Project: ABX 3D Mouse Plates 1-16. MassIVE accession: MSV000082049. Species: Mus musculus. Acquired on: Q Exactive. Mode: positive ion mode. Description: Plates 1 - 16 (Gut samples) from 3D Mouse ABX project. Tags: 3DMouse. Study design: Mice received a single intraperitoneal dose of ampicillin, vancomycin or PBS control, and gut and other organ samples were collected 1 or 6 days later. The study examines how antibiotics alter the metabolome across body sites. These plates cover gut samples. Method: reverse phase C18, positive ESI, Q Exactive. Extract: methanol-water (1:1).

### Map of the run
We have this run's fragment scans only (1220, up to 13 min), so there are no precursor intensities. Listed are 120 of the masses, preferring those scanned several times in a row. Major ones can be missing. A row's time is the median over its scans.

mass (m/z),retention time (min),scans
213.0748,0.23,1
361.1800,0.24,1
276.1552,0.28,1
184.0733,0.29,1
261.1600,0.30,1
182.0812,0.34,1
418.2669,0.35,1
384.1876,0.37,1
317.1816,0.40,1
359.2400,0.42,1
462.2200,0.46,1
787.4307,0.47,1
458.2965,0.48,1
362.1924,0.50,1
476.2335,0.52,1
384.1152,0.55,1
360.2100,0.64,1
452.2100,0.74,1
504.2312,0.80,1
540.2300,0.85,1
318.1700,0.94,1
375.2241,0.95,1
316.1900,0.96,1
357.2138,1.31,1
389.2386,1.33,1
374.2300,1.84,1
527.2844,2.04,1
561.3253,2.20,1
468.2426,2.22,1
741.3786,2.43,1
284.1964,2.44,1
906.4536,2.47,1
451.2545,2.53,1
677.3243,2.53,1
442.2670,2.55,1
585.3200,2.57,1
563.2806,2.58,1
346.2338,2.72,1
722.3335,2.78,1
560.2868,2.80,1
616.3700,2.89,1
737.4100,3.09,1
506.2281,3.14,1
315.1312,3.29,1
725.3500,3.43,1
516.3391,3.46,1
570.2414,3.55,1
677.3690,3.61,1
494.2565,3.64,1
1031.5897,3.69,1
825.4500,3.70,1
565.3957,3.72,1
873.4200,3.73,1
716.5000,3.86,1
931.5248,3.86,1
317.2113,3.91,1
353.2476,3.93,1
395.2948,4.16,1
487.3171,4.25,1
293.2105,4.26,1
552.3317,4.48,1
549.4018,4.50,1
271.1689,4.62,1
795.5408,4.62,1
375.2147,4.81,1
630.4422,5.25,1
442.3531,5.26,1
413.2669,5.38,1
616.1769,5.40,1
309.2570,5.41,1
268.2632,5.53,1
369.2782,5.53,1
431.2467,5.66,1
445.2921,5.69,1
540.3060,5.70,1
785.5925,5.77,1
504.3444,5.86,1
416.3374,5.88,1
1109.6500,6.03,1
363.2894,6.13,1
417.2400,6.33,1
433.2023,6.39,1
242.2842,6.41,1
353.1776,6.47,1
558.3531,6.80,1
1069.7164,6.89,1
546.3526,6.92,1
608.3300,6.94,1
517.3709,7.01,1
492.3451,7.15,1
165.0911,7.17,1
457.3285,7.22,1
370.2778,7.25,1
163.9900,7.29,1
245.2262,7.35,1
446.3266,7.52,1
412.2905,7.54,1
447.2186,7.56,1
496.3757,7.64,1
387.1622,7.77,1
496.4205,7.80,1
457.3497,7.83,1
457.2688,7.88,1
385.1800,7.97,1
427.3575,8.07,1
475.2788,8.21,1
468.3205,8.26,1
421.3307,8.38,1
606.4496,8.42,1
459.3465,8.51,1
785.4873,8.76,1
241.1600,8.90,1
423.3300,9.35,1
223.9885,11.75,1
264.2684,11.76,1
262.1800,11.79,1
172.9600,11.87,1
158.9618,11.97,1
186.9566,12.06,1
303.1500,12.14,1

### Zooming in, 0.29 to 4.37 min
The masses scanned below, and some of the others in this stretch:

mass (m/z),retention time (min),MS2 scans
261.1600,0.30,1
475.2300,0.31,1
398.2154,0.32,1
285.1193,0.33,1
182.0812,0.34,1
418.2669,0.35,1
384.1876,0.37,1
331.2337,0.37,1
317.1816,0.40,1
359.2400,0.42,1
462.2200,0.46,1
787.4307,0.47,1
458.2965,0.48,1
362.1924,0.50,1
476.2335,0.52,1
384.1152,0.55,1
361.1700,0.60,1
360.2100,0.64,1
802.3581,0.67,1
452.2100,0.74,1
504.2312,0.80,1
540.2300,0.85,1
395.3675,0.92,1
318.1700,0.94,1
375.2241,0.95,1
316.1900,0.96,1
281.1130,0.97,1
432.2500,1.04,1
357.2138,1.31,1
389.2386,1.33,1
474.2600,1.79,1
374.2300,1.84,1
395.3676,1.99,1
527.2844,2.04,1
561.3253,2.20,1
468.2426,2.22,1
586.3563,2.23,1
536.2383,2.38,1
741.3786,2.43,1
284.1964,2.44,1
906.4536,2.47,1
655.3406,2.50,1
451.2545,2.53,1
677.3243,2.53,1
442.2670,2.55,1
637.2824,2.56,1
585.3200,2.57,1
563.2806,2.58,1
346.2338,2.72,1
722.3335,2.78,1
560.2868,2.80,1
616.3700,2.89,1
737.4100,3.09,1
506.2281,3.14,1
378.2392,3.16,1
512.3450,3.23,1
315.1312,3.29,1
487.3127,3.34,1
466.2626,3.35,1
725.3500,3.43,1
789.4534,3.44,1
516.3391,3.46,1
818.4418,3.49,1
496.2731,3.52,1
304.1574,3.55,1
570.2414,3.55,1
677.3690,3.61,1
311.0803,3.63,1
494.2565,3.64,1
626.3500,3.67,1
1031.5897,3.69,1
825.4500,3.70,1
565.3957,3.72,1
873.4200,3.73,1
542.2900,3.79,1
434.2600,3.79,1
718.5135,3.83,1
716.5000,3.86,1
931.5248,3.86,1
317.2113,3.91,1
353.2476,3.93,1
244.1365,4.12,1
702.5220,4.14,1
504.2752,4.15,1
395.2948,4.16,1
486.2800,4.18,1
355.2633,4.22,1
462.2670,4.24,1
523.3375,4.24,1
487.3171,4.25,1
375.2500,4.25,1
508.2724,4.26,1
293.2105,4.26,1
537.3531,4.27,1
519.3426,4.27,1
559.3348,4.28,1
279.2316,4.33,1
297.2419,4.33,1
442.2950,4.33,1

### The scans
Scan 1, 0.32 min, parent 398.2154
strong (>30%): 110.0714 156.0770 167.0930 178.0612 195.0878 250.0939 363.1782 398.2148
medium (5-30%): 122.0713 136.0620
Ion C16H28N7O5+, likely [M+H]+ of C16H27N7O5; structure open. Estimated probability 0.88.
Peaks: m/z 110.0714 C5H8N3+ | m/z 122.0713 C6H8N3+ | m/z 136.0620 C5H6N5+ | m/z 156.0770 C6H10N3O2+ | m/z 167.0930 C7H11N4O+ | m/z 178.0612 C8H8N3O2+ | m/z 195.0878 C8H11N4O2+ | m/z 250.0939 C10H12N5O3+ (loss of C6H16N2O2) | m/z 363.1782 C16H23N6O4+ (loss of H2O + NH3) | m/z 398.2148 C16H28N7O5+ (precursor)

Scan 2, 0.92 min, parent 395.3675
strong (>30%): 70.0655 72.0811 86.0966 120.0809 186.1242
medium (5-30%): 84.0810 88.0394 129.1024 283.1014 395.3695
Fragments with one fitting formula: 120.0809 C8H10N+, 88.0394 C3H6NO2+, 86.0966 C5H12N+, 84.0810 C5H10N+, 72.0811 C4H10N+, 70.0655 C4H8N+. Often a marker: 120.0809 (phenylalanine immonium), 86.0966 (leucine or isoleucine immonium), 84.0810 (lysine or pipecolate immonium); isomers are possible.

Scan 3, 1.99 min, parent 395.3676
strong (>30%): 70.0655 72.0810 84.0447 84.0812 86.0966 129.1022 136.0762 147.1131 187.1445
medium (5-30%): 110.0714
Fragments with one fitting formula: 147.1131 C6H15N2O2+, 136.0762 C8H10NO+, 110.0714 C5H8N3+, 86.0966 C5H12N+, 84.0812 C5H10N+, 84.0447 C4H6NO+, 72.0810 C4H10N+, 70.0655 C4H8N+. Often a marker: 136.0762 (tyrosine immonium), 110.0714 (histidine immonium), 86.0966 (leucine or isoleucine immonium); isomers are possible.

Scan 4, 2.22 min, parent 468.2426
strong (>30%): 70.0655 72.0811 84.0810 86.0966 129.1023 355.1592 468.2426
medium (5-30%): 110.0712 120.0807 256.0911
Ion C19H35N5NaO7+, likely [M+Na]+ of C19H35N5O7; structure open. Estimated probability 0.92. Likely class: Polypeptides. Another ion of the same compound would help confirm this.
Peaks: m/z 70.0655 C4H8N+ | m/z 72.0811 C4H10N+ | m/z 84.0810 C5H10N+ | m/z 86.0966 C5H12N+ | m/z 110.0712 C5H8N3+ | m/z 120.0807 C8H10N+ | m/z 256.0911 C8H15N3NaO5+ | m/z 355.1592 C13H24N4NaO6+ (loss of C6H11NO) | m/z 468.2426 C19H35N5NaO7+ (precursor)

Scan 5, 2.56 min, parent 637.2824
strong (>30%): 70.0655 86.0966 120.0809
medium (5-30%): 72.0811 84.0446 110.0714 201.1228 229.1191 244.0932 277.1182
Ion formula C28H41N6O11+; adduct and structure open. Estimated probability 0.94.
Peaks: m/z 70.0655 C4H8N+ | m/z 72.0811 C4H10N+ | m/z 84.0446 C4H6NO+ | m/z 86.0966 C5H12N+ | m/z 110.0714 C5H8N3+ | m/z 120.0809 C8H10N+ | m/z 201.1228 C9H17N2O3+ | m/z 244.0932 C9H14N3O5+ | m/z 277.1182 C14H17N2O4+

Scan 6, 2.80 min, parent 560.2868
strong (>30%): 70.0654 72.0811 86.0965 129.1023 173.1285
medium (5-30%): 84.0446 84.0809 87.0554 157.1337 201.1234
Fragments with one fitting formula: 173.1285 C8H17N2O2+, 157.1337 C8H17N2O+, 87.0554 C3H7N2O+, 86.0965 C5H12N+, 84.0809 C5H10N+, 84.0446 C4H6NO+, 72.0811 C4H10N+, 70.0654 C4H8N+. Often a marker: 86.0965 (leucine or isoleucine immonium), 84.0809 (lysine or pipecolate immonium), 70.0654 (proline immonium); isomers are possible. Candidate ion formulas, none certain: C31H38N5O5+, score 0.18.

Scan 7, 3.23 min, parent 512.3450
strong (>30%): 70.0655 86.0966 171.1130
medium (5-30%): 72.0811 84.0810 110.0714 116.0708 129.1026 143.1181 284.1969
Ion C25H46N5O6+, likely [M+H]+ of C25H45N5O6; structure open. Estimated probability 0.98.
Peaks: m/z 70.0655 C4H8N+ | m/z 72.0811 C4H10N+ | m/z 84.0810 C5H10N+ | m/z 86.0966 C5H12N+ | m/z 110.0714 C5H8N3+ | m/z 116.0708 C5H10NO2+ | m/z 143.1181 C7H15N2O+ | m/z 171.1130 C8H15N2O2+ | m/z 284.1969 C14H26N3O3+

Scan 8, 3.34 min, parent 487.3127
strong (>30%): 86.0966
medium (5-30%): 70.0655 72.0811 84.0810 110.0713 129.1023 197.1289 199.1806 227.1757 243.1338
Ion formula C23H43N4O7+; adduct and structure open. Estimated probability 0.97.
Peaks: m/z 70.0655 C4H8N+ | m/z 72.0811 C4H10N+ | m/z 84.0810 C5H10N+ | m/z 86.0966 C5H12N+ | m/z 110.0713 C5H8N3+ | m/z 197.1289 C10H17N2O2+ | m/z 199.1806 C11H23N2O+ | m/z 227.1757 C12H23N2O2+ | m/z 243.1338 C11H19N2O4+

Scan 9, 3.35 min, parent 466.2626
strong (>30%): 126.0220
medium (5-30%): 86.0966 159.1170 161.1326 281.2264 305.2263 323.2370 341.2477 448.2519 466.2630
Level 3: related to the [M+H-2H2O]+ ion of taurohyocholic acid, CC(CCC(=O)NCCS(=O)(=O)O)C1CCC2C3C(O)C(O)C4CC(O)CCC4(C)C3CCC12C, with -CH2 (-14.0157 Da). That gives C25H40NO5S+. The formula is firmer than the structure.
Peaks: m/z 126.0220 C2H8NO3S+ | m/z 159.1170 C12H15+ | m/z 161.1326 C12H17+ | m/z 305.2263 C23H29+ | m/z 323.2370 C23H31O+ | m/z 341.2477 C23H33O2+ (loss of C2H7NO3S) | m/z 448.2519 C25H38NO4S+ (loss of H2O) | m/z 466.2630 C25H40NO5S+ (precursor)

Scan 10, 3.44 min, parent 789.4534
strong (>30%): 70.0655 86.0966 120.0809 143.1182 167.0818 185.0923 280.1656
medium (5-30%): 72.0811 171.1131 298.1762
Ion C38H61N8O10+, likely [M+H]+ of C38H60N8O10; structure open. Estimated probability 0.95. Likely class: Polypeptides.
Peaks: m/z 70.0655 C4H8N+ | m/z 72.0811 C4H10N+ | m/z 86.0966 C5H12N+ | m/z 120.0809 C8H10N+ | m/z 143.1182 C7H15N2O+ | m/z 167.0818 C8H11N2O2+ | m/z 171.1131 C8H15N2O2+ | m/z 185.0923 C8H13N2O3+ | m/z 280.1656 C14H22N3O3+ | m/z 298.1762 C14H24N3O4+

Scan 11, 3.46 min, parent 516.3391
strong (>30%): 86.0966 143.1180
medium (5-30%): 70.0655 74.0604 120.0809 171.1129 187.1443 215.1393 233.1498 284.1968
Ion C24H46N5O7+, likely [M+H]+ of C24H45N5O7; structure open. Estimated probability 1.00.
Peaks: m/z 70.0655 C4H8N+ | m/z 74.0604 C3H8NO+ | m/z 86.0966 C5H12N+ | m/z 120.0809 C8H10N+ | m/z 143.1180 C7H15N2O+ | m/z 171.1129 C8H15N2O2+ | m/z 187.1443 C9H19N2O2+ | m/z 215.1393 C10H19N2O3+ | m/z 233.1498 C10H21N2O4+ | m/z 284.1968 C14H26N3O3+

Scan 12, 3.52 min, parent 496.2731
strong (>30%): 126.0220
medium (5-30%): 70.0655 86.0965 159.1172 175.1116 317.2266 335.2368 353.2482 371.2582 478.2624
Ion C26H42NO6S+, likely [M+H]+ of C26H41NO6S; structure open. Estimated probability 0.83.
Peaks: m/z 70.0655 C4H8N+ | m/z 86.0965 C5H12N+ | m/z 126.0220 C2H8NO3S+ | m/z 159.1172 C12H15+ | m/z 175.1116 C12H15O+ | m/z 317.2266 C24H29+ | m/z 335.2368 C24H31O+ | m/z 353.2482 C24H33O2+ | m/z 371.2582 C24H35O3+ (loss of C2H7NO3S) | m/z 478.2624 C26H40NO5S+ (loss of H2O)

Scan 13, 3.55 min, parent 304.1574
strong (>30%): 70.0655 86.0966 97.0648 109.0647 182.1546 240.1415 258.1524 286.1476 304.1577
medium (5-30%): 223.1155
Ion C14H26NO4S+, likely [M+H]+ of C14H25NO4S; structure open. Estimated probability 0.82.
Chance of each structure for C14H25NO4S [M+H]+: O=C(O)CCCCCCCCCC1NC(C(=O)O)CS1 (in silico) (0.16) | other (0.84)
Peaks: m/z 70.0655 C4H8N+ | m/z 86.0966 C5H12N+ | m/z 97.0648 C6H9O+ | m/z 109.0647 C7H9O+ (loss of C7H17NO3S) | m/z 182.1546 C11H20NO+ (loss of C3H6O3S) | m/z 223.1155 C13H19OS+ | m/z 240.1415 C13H22NOS+ (loss of CH2O2 + H2O) | m/z 258.1524 C13H24NO2S+ (loss of CH2O2) | m/z 286.1476 C14H24NO3S+ (loss of H2O) | m/z 304.1577 C14H26NO4S+ (precursor)

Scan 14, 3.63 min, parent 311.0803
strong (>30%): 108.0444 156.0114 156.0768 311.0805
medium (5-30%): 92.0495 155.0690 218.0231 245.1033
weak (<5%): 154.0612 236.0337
Sulfadimethoxine, C12H14N4O4S, [M+H]+, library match (level 2). SMILES COc1cc(NS(=O)(=O)c2ccc(N)cc2)nc(OC)n1 The isomer Sulfadoxine (COc1ncnc(NS(=O)(=O)c2ccc(N)cc2)c1OC) fits about as well.
Peaks: m/z 92.0495 C6H6N+ | m/z 108.0444 C6H6NO+ | m/z 154.0612 C6H8N3O2+ (loss of C6H7NO2S) | m/z 156.0114 C6H6NO2S+ (loss of C6H9N3O2) | m/z 156.0768 C6H10N3O2+ (loss of C6H5NO2S) | m/z 218.0231 C6H8N3O4S+ (loss of C6H7N) | m/z 245.1033 C12H13N4O2+ (loss of H2O2S) | m/z 311.0805 C12H15N4O4S+ (precursor)

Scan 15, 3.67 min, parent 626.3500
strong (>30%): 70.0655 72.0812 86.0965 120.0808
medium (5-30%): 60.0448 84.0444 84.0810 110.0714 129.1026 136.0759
Best ion formula, uncertain: C28H48N7O9+. Another ion of the same compound would help confirm this. Estimated probability 0.50.
Peaks: m/z 60.0448 C2H6NO+ | m/z 70.0655 C4H8N+ | m/z 72.0812 C4H10N+ | m/z 84.0444 C4H6NO+ | m/z 84.0810 C5H10N+ | m/z 86.0965 C5H12N+ | m/z 110.0714 C5H8N3+ | m/z 120.0808 C8H10N+ | m/z 136.0759 C8H10NO+

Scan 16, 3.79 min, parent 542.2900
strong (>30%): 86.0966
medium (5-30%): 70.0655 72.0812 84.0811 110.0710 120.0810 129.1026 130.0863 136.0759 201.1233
Fragments with one fitting formula: 136.0759 C8H10NO+, 130.0863 C6H12NO2+, 120.0810 C8H10N+, 110.0710 C5H8N3+, 86.0966 C5H12N+, 84.0811 C5H10N+, 72.0812 C4H10N+, 70.0655 C4H8N+. Often a marker: 86.0966 (leucine or isoleucine immonium), 70.0655 (proline immonium); isomers are possible. Candidate ion formulas, none certain: C26H44N3O7S+, score 0.14.

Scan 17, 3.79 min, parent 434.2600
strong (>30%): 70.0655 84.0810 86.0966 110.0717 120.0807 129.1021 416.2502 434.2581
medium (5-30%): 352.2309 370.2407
C27H33FN3O+ fits the precursor's mass; [M+H]+ of C27H32FN3O. Structure not assigned.
Peaks: m/z 70.0655 C4H8N+ | m/z 84.0810 C5H10N+ | m/z 86.0966 C5H12N+ | m/z 120.0807 C8H10N+ | m/z 352.2309 C23H29FN2+• | m/z 416.2502 C27H31FN3+ (loss of H2O) | m/z 434.2581 C27H33FN3O+ (precursor)

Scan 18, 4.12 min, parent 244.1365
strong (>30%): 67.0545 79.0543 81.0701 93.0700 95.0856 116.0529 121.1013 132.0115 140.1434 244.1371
Ion formula C12H22NO2S+; adduct and structure open. Estimated probability 0.98.
Peaks: m/z 67.0545 C5H7+ (loss of C7H15NO2S) | m/z 79.0543 C6H7+ (loss of C6H15NO2S) | m/z 81.0701 C6H9+ (loss of C6H13NO2S) | m/z 93.0700 C7H9+ (loss of C5H13NO2S) | m/z 95.0856 C7H11+ (loss of C5H11NO2S) | m/z 116.0529 C5H10NS+ (loss of C7H12O2) | m/z 121.1013 C9H13+ (loss of C3H9NO2S) | m/z 132.0115 C4H6NO2S+ (loss of C8H16) | m/z 140.1434 C9H18N+ (loss of C3H4O2S) | m/z 244.1371 C12H22NO2S+ (precursor)

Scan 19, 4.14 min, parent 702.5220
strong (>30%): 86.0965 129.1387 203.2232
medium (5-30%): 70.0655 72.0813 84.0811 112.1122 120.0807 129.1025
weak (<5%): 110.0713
Fragments with one fitting formula: 129.1387 C7H17N2+, 120.0807 C8H10N+, 112.1122 C7H14N+, 86.0965 C5H12N+, 84.0811 C5H10N+, 72.0813 C4H10N+, 70.0655 C4H8N+. Often a marker: 86.0965 (leucine or isoleucine immonium), 70.0655 (proline immonium); isomers are possible.

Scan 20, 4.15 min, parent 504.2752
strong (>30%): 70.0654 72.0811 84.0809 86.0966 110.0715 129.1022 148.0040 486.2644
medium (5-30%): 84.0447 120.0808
Ion formula C26H43NNaO5S+; adduct and structure open. Another ion of the same compound would help confirm this. Estimated probability 0.96.
Peaks: m/z 70.0654 C4H8N+ | m/z 72.0811 C4H10N+ | m/z 84.0447 C4H6NO+ | m/z 84.0809 C5H10N+ | m/z 86.0966 C5H12N+ | m/z 120.0808 C8H10N+ | m/z 486.2644 C26H41NNaO4S+ (loss of H2O)

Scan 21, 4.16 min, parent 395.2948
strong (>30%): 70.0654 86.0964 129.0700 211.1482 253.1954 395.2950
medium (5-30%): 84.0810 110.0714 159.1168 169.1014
Fragments with one fitting formula: 169.1014 C13H13+, 159.1168 C12H15+, 129.0700 C10H9+, 110.0714 C5H8N3+, 86.0964 C5H12N+, 84.0810 C5H10N+, 70.0654 C4H8N+. Often a marker: 110.0714 (histidine immonium), 86.0964 (leucine or isoleucine immonium), 84.0810 (lysine or pipecolate immonium); isomers are possible.

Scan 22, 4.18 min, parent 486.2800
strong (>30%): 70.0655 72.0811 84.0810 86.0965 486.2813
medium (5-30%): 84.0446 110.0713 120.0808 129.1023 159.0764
Fragments with one fitting formula: 159.0764 C6H11N2O3+, 120.0808 C8H10N+, 110.0713 C5H8N3+, 86.0965 C5H12N+, 84.0810 C5H10N+, 84.0446 C4H6NO+, 72.0811 C4H10N+, 70.0655 C4H8N+. Often a marker: 120.0808 (phenylalanine immonium), 110.0713 (histidine immonium), 86.0965 (leucine or isoleucine immonium); isomers are possible. Candidate ion formulas, none certain: C23H40N3O8+, score 0.20.

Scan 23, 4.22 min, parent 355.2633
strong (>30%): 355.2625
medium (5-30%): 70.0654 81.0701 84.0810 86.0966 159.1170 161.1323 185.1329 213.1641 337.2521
Neutral losses: H2O to 337.2521. Fragments with one fitting formula: 161.1323 C12H17+, 159.1170 C12H15+, 86.0966 C5H12N+, 84.0810 C5H10N+, 81.0701 C6H9+, 70.0654 C4H8N+. Often a marker: 86.0966 (leucine or isoleucine immonium), 84.0810 (lysine or pipecolate immonium), 70.0654 (proline immonium); isomers are possible.

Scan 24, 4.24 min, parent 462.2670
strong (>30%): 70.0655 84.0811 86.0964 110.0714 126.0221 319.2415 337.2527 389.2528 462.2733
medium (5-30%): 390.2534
Fragments with one fitting formula: 110.0714 C5H8N3+, 86.0964 C5H12N+, 84.0811 C5H10N+, 70.0655 C4H8N+. Often a marker: 110.0714 (histidine immonium), 86.0964 (leucine or isoleucine immonium), 84.0811 (lysine or pipecolate immonium); isomers are possible.

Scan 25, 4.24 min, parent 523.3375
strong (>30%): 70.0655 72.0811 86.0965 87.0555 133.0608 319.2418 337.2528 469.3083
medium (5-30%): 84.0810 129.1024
Likely Asn-CA, CC(CCC(=O)NC(CC(N)=O)C(=O)O)C1CCC2C3C(O)CC4CC(O)CCC4(C)C3CC(O)C12C or a close isomer (C28H46N2O7, [M+H]+). Estimated probability 0.78.
Chance of each structure for C28H46N2O7 [M+H]+: Asn-CA, CC(CCC(=O)NC(CC(N)=O)C(=O)O)C1CCC2C3C(O)CC4CC(O)CCC4(C)C3CC(O)C12C (0.22) | other (0.78)
Peaks: m/z 70.0655 C4H8N+ | m/z 72.0811 C4H10N+ | m/z 84.0810 C5H10N+ | m/z 86.0965 C5H12N+ | m/z 87.0555 C3H7N2O+ | m/z 133.0608 C4H9N2O3+

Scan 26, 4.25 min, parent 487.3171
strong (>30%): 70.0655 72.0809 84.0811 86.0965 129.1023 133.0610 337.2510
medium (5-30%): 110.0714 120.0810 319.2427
Elutes with scan 25, and the two masses fit one molecule, C28H46N2O7, as [M+H]+ there and [M+H-2H2O]+ here. [M+H-2H2O]+ of C28H46N2O7; best candidate, uncertain: Asn-CA, CC(CCC(=O)NC(CC(N)=O)C(=O)O)C1CCC2C3C(O)CC4CC(O)CCC4(C)C3CC(O)C12C. A better scan would help confirm this. Estimated probability 0.54.
Chance of each structure for C28H46N2O7 [M+H-2H2O]+: Asn-CA, CC(CCC(=O)NC(CC(N)=O)C(=O)O)C1CCC2C3C(O)CC4CC(O)CCC4(C)C3CC(O)C12C (0.54) | other (0.46)
Peaks: m/z 70.0655 C4H8N+ | m/z 72.0809 C4H10N+ | m/z 84.0811 C5H10N+ | m/z 86.0965 C5H12N+ | m/z 120.0810 C8H10N+ | m/z 133.0610 C4H9N2O3+ | m/z 319.2427 C24H31+ (loss of C4H12N2O5)

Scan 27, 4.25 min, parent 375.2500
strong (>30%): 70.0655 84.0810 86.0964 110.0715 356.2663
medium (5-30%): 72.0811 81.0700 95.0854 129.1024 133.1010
Fragments with one fitting formula: 133.1010 C10H13+, 110.0715 C5H8N3+, 95.0854 C7H11+, 86.0964 C5H12N+, 84.0810 C5H10N+, 81.0700 C6H9+, 72.0811 C4H10N+, 70.0655 C4H8N+. Often a marker: 110.0715 (histidine immonium), 86.0964 (leucine or isoleucine immonium), 84.0810 (lysine or pipecolate immonium); isomers are possible.

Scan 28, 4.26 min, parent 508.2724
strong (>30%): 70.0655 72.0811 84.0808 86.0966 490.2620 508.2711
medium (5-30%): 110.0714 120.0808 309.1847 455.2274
Neutral losses: H2O to 490.2620. Fragments with one fitting formula: 120.0808 C8H10N+, 110.0714 C5H8N3+, 86.0966 C5H12N+, 84.0808 C5H10N+, 72.0811 C4H10N+, 70.0655 C4H8N+. Often a marker: 120.0808 (phenylalanine immonium), 110.0714 (histidine immonium), 86.0966 (leucine or isoleucine immonium); isomers are possible.

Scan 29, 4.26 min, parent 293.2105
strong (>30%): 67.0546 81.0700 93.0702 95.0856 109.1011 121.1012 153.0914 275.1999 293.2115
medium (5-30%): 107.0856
Ion formula C18H29O3+; adduct and structure open. Estimated probability 1.00.
Peaks: m/z 67.0546 C5H7+ | m/z 81.0700 C6H9+ | m/z 93.0702 C7H9+ | m/z 95.0856 C7H11+ (loss of C11H18O3) | m/z 107.0856 C8H11+ (loss of C10H18O3) | m/z 109.1011 C8H13+ (loss of C10H16O3) | m/z 121.1012 C9H13+ (loss of C9H16O3) | m/z 153.0914 C9H13O2+ (loss of C9H16O) | m/z 275.1999 C18H27O2+ (loss of H2O) | m/z 293.2115 C18H29O3+ (precursor)

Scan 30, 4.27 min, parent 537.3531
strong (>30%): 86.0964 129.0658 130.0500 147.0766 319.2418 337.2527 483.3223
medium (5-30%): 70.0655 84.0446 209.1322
[M+H]+ of C29H48N2O7. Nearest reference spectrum Gln-CA, CC(CCC(=O)NC(CCC(N)=O)C(=O)O)C1CCC2C3C(O)CC4CC(O)CCC4(C)C3CC(O)C12C; the fit is partial, so an isomer is as likely.
Peaks: m/z 84.0446 C4H6NO+ | m/z 129.0658 C5H9N2O2+ | m/z 130.0500 C5H8NO3+ | m/z 147.0766 C5H11N2O3+ | m/z 209.1322 C16H17+ | m/z 483.3223 C29H43N2O4+ (loss of 3 H2O)

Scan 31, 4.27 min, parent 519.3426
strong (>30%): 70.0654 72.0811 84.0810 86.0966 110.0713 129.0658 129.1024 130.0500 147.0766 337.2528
Elutes with scan 30, and the two masses fit one molecule, C29H48N2O7, as [M+H]+ there and [M+H-H2O]+ here. Tentatively Gln-CA, CC(CCC(=O)NC(CCC(N)=O)C(=O)O)C1CCC2C3C(O)CC4CC(O)CCC4(C)C3CC(O)C12C or a related isomer (C29H48N2O7, [M+H-H2O]+). Estimated probability 0.62.
Peaks: m/z 70.0654 C4H8N+ | m/z 72.0811 C4H10N+ | m/z 84.0810 C5H10N+ | m/z 86.0966 C5H12N+ | m/z 129.0658 C5H9N2O2+ | m/z 130.0500 C5H8NO3+ | m/z 147.0766 C5H11N2O3+ | m/z 337.2528 C24H33O+ (loss of C5H14N2O5)

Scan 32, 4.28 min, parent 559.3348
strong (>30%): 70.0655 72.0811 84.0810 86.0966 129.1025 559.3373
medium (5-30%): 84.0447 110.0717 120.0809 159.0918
Comes out with scan 30, and together they fit one molecule, C29H48N2O7, as [M+H]+ there and [M+Na]+ here. Likely Gln-CA, CC(CCC(=O)NC(CCC(N)=O)C(=O)O)C1CCC2C3C(O)CC4CC(O)CCC4(C)C3CC(O)C12C or a close isomer (C29H48N2O7, [M+Na]+). Estimated probability 0.87. Likely class: Steroids and steroid derivatives. A better scan would help confirm this.
Peaks: m/z 70.0655 C4H8N+ | m/z 72.0811 C4H10N+ | m/z 84.0447 C4H6NO+ | m/z 84.0810 C5H10N+ | m/z 86.0966 C5H12N+ | m/z 120.0809 C8H10N+ | m/z 159.0918 C10H11N2+ | m/z 559.3373 C29H48N2NaO7+ (precursor)

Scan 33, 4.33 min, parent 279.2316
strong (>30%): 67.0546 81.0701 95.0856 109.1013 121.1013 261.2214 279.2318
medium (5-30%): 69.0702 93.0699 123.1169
Ion formula C18H31O2+; adduct and structure open. Estimated probability 1.00.
Peaks: m/z 67.0546 C5H7+ | m/z 69.0702 C5H9+ | m/z 81.0701 C6H9+ (loss of C12H22O2) | m/z 93.0699 C7H9+ (loss of C11H22O2) | m/z 95.0856 C7H11+ (loss of C11H20O2) | m/z 109.1013 C8H13+ (loss of C10H18O2) | m/z 121.1013 C9H13+ (loss of C9H18O2) | m/z 123.1169 C9H15+ (loss of C9H16O2) | m/z 261.2214 C18H29O+ (loss of H2O) | m/z 279.2318 C18H31O2+ (precursor)

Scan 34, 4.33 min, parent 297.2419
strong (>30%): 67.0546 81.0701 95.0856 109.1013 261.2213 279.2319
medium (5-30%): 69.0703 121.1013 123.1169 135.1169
Ion formula C18H33O3+; adduct and structure open. Estimated probability 1.00.
Peaks: m/z 67.0546 C5H7+ | m/z 69.0703 C5H9+ | m/z 81.0701 C6H9+ | m/z 95.0856 C7H11+ | m/z 109.1013 C8H13+ (loss of C10H20O3) | m/z 121.1013 C9H13+ (loss of C9H20O3) | m/z 123.1169 C9H15+ (loss of C9H18O3) | m/z 135.1169 C10H15+ (loss of C8H18O3) | m/z 261.2213 C18H29O+ (loss of 2 H2O) | m/z 279.2319 C18H31O2+ (loss of H2O)

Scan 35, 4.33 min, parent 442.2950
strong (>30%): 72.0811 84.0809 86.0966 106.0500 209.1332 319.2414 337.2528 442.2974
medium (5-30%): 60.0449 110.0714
Ion C27H40NO4+, likely [M+H-2H2O]+ of C27H43NO6; structure open. Estimated probability 0.83.
Chance of each structure for C27H43NO6 [M+H-2H2O]+: CC(CCC(=O)NC(CO)C(=O)O)C1CCC2=C3CCC4CC(O)CCC4(C)C3CC(O)C21C (in silico) (0.15) | other (0.85)
Peaks: m/z 60.0449 C2H6NO+ | m/z 72.0811 C4H10N+ | m/z 84.0809 C5H10N+ | m/z 86.0966 C5H12N+ | m/z 106.0500 C3H8NO3+ | m/z 209.1332 C16H17+ | m/z 319.2414 C24H31+ (loss of C3H9NO4) | m/z 337.2528 C24H33O+ (loss of C3H7NO3) | m/z 442.2974 C27H40NO4+ (precursor)

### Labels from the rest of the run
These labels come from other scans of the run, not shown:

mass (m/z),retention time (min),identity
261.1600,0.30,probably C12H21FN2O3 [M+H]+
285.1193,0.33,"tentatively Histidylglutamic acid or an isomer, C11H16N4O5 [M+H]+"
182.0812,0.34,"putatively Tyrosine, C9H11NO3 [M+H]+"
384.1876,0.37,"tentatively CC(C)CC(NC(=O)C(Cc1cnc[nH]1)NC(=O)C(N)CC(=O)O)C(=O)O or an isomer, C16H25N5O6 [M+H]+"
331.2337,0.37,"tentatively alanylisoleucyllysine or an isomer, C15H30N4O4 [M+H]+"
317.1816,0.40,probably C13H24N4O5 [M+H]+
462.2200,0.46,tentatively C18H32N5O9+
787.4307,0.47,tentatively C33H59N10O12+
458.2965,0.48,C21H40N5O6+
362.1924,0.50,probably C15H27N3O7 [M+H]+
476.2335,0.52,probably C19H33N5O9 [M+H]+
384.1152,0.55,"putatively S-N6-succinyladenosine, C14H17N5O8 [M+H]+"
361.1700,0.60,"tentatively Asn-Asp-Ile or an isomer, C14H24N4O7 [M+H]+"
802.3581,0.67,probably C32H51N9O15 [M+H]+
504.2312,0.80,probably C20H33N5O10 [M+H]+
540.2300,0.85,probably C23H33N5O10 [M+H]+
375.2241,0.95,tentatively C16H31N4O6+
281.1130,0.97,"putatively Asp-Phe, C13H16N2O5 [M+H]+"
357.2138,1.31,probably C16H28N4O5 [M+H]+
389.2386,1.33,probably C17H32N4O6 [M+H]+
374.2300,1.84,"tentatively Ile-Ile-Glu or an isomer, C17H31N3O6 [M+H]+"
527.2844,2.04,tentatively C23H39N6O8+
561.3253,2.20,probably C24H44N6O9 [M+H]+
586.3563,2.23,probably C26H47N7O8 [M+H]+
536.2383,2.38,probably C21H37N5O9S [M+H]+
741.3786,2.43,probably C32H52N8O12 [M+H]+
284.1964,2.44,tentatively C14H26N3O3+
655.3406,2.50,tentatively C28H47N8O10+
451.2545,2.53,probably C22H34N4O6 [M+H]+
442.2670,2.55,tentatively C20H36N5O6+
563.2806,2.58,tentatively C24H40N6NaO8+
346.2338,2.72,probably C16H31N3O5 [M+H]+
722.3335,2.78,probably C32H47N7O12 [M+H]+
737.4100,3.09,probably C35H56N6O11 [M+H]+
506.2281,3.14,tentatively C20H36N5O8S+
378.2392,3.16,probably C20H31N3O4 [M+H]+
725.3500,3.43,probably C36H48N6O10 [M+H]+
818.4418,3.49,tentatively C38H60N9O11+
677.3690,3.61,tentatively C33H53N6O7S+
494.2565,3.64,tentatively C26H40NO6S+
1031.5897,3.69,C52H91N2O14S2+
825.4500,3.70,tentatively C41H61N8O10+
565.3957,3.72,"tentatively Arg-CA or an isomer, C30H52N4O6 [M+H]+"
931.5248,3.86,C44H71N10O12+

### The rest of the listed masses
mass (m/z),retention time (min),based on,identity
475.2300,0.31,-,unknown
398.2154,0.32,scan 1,probably C16H27N7O5 [M+H]+
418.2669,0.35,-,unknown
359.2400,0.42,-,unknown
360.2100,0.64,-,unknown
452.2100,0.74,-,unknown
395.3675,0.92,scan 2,unknown
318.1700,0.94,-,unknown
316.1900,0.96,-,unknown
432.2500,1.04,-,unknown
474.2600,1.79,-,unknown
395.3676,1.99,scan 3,unknown
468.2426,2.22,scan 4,probably C19H35N5O7 [M+Na]+
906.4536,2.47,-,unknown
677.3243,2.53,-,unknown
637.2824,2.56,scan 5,C28H41N6O11+
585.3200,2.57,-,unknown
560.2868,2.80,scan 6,unknown
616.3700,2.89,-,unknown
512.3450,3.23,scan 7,probably C25H45N5O6 [M+H]+
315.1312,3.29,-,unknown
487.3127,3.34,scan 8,C23H43N4O7+
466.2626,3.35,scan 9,C25H40NO5S+
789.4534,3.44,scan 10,probably C38H60N8O10 [M+H]+
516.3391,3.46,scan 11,probably C24H45N5O7 [M+H]+
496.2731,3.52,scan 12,probably C26H41NO6S [M+H]+
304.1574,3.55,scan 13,probably C14H25NO4S [M+H]+
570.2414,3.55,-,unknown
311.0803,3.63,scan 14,"putatively Sulfadimethoxine or an isomer, C12H14N4O4S [M+H]+, often an added standard"
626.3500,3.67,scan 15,tentatively C28H48N7O9+
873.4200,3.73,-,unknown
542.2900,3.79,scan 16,unknown
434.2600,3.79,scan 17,probably C27H32FN3O [M+H]+
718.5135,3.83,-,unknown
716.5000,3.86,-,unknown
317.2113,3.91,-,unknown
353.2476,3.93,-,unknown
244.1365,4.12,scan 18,C12H22NO2S+
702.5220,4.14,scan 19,unknown
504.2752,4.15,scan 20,probably C26H43NNaO5S+
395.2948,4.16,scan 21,unknown
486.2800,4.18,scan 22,unknown
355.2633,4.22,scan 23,unknown
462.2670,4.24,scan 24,unknown
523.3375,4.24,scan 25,"likely Asn-CA or an isomer, C28H46N2O7 [M+H]+"
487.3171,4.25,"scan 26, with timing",probably [M+H-2H2O]+ of the molecule that gives 523.3375 (likely Asn-CA or an isomer)
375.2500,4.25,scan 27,unknown
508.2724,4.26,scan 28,unknown
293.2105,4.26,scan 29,C18H29O3+
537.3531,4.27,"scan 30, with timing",probably [M+H]+ of the molecule that gives 559.3348 (likely Gln-CA or an isomer)
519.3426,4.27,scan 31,"tentatively Gln-CA or an isomer, C29H48N2O7 [M+H-H2O]+"
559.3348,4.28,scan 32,"likely Gln-CA or an isomer, C29H48N2O7 [M+Na]+"
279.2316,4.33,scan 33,C18H31O2+
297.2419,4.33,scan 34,C18H33O3+
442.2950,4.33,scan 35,probably C27H43NO6 [M+H-2H2O]+

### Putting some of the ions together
- At 4.24 min, 2 masses probably come from one molecule, likely Asn-CA or an isomer (C28H46N2O7): 523.3375 [M+H]+ and 487.3171 [M+H-2H2O]+.
- At 4.28 min, 2 masses probably come from one molecule, likely Gln-CA or an isomer (C29H48N2O7): 559.3348 [M+Na]+ and 537.3531 [M+H]+.